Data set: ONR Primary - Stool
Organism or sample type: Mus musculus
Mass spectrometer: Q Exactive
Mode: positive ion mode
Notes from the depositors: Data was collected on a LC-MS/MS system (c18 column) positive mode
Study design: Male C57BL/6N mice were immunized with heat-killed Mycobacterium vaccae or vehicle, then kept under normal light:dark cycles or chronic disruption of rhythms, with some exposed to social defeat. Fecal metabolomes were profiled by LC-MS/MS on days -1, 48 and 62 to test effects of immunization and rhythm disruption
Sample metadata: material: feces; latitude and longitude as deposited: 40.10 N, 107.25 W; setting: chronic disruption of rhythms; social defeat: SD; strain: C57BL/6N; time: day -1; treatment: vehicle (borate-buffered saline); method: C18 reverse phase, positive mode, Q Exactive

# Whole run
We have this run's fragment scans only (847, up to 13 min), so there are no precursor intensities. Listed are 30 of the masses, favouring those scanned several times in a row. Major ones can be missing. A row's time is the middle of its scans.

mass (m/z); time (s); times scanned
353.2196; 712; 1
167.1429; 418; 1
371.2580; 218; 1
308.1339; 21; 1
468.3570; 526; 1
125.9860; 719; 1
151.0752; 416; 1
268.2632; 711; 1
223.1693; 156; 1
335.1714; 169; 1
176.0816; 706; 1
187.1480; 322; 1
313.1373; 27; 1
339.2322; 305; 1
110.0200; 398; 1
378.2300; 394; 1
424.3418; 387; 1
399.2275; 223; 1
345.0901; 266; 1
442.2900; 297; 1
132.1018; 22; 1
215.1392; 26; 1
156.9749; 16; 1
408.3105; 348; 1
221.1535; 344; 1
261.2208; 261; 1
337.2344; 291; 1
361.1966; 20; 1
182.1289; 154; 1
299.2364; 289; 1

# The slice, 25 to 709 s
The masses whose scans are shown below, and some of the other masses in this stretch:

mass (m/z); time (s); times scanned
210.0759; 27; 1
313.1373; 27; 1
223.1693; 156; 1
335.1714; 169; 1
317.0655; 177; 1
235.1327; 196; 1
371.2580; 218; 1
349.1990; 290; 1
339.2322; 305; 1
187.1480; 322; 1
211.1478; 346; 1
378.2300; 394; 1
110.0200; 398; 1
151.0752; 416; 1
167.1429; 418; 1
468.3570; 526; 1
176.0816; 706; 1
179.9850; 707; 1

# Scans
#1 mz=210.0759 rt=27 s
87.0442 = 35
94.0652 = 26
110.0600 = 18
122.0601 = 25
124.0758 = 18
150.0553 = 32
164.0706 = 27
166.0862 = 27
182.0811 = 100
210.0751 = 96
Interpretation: C10H12NO4+; most likely C10H11NO4 as [M+H]+. No structure assigned. This scan alone may not settle the call. Estimated probability 0.81.
Annotated peaks: 87.0442 C4H7O2+ | 94.0652 C6H8N+ | 110.0600 C6H8NO+ | 122.0601 C7H8NO+ (loss of C3H4O3) | 124.0758 C7H10NO+ (loss of C3H2O3) | 150.0553 C8H8NO2+ (loss of C2H4O2) | 164.0706 C9H10NO2+ (loss of CH2O2) | 166.0862 C9H12NO2+ (loss of CO2) | 182.0811 C9H12NO3+ (loss of CO) | 210.0751 precursor

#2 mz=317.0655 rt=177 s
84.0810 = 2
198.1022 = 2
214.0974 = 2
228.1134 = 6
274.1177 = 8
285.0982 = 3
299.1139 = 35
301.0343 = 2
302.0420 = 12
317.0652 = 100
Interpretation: Tentative composition C16H13O7+.

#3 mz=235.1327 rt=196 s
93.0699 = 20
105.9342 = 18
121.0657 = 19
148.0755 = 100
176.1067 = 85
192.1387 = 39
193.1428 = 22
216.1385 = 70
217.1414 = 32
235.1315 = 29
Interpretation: Fragments with one fitting formula: 93.0699 C7H9+. No confident formula. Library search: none.

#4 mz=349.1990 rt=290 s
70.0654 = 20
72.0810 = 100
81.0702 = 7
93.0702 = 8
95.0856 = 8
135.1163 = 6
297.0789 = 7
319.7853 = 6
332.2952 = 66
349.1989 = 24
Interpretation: Fragments with one fitting formula: 135.1163 C10H15+, 95.0856 C7H11+, 93.0702 C7H9+, 81.0702 C6H9+, 72.0810 C4H10N+, 70.0654 C4H8N+. No confident formula. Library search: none.

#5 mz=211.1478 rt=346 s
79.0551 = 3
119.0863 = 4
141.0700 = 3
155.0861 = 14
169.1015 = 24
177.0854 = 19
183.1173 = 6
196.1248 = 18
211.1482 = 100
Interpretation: Ion formula C16H19+; adduct and structure open. This scan alone may not settle the call. Estimated probability 0.98.
Annotated peaks: 79.0551 C6H7+ | 119.0863 C9H11+ (loss of C7H8) | 141.0700 C11H9+ (loss of C5H10) | 155.0861 C12H11+ (loss of C4H8) | 169.1015 C13H13+ (loss of C3H6) | 183.1173 C14H15+ (loss of C2H4) | 196.1248 C15H16+• | 211.1482 precursor

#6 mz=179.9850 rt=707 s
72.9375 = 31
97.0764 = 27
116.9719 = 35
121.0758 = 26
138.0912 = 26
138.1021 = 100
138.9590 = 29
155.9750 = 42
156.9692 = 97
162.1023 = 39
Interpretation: Likely inorganic or metal-containing ion. This scan alone may not settle the call. Estimated probability 0.78.

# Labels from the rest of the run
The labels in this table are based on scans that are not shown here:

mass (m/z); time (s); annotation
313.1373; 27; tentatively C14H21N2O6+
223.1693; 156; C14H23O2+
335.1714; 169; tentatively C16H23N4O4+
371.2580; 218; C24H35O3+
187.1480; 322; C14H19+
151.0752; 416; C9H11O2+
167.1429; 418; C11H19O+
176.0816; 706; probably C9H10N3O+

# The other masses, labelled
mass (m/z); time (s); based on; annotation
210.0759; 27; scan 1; probably C10H11NO4 [M+H]+
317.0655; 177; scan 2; tentatively C16H13O7+
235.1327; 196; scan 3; no label
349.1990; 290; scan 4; no label
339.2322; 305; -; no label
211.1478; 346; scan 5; probably C16H19+
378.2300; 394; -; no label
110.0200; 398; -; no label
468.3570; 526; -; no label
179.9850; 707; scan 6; probably an inorganic or metal-containing ion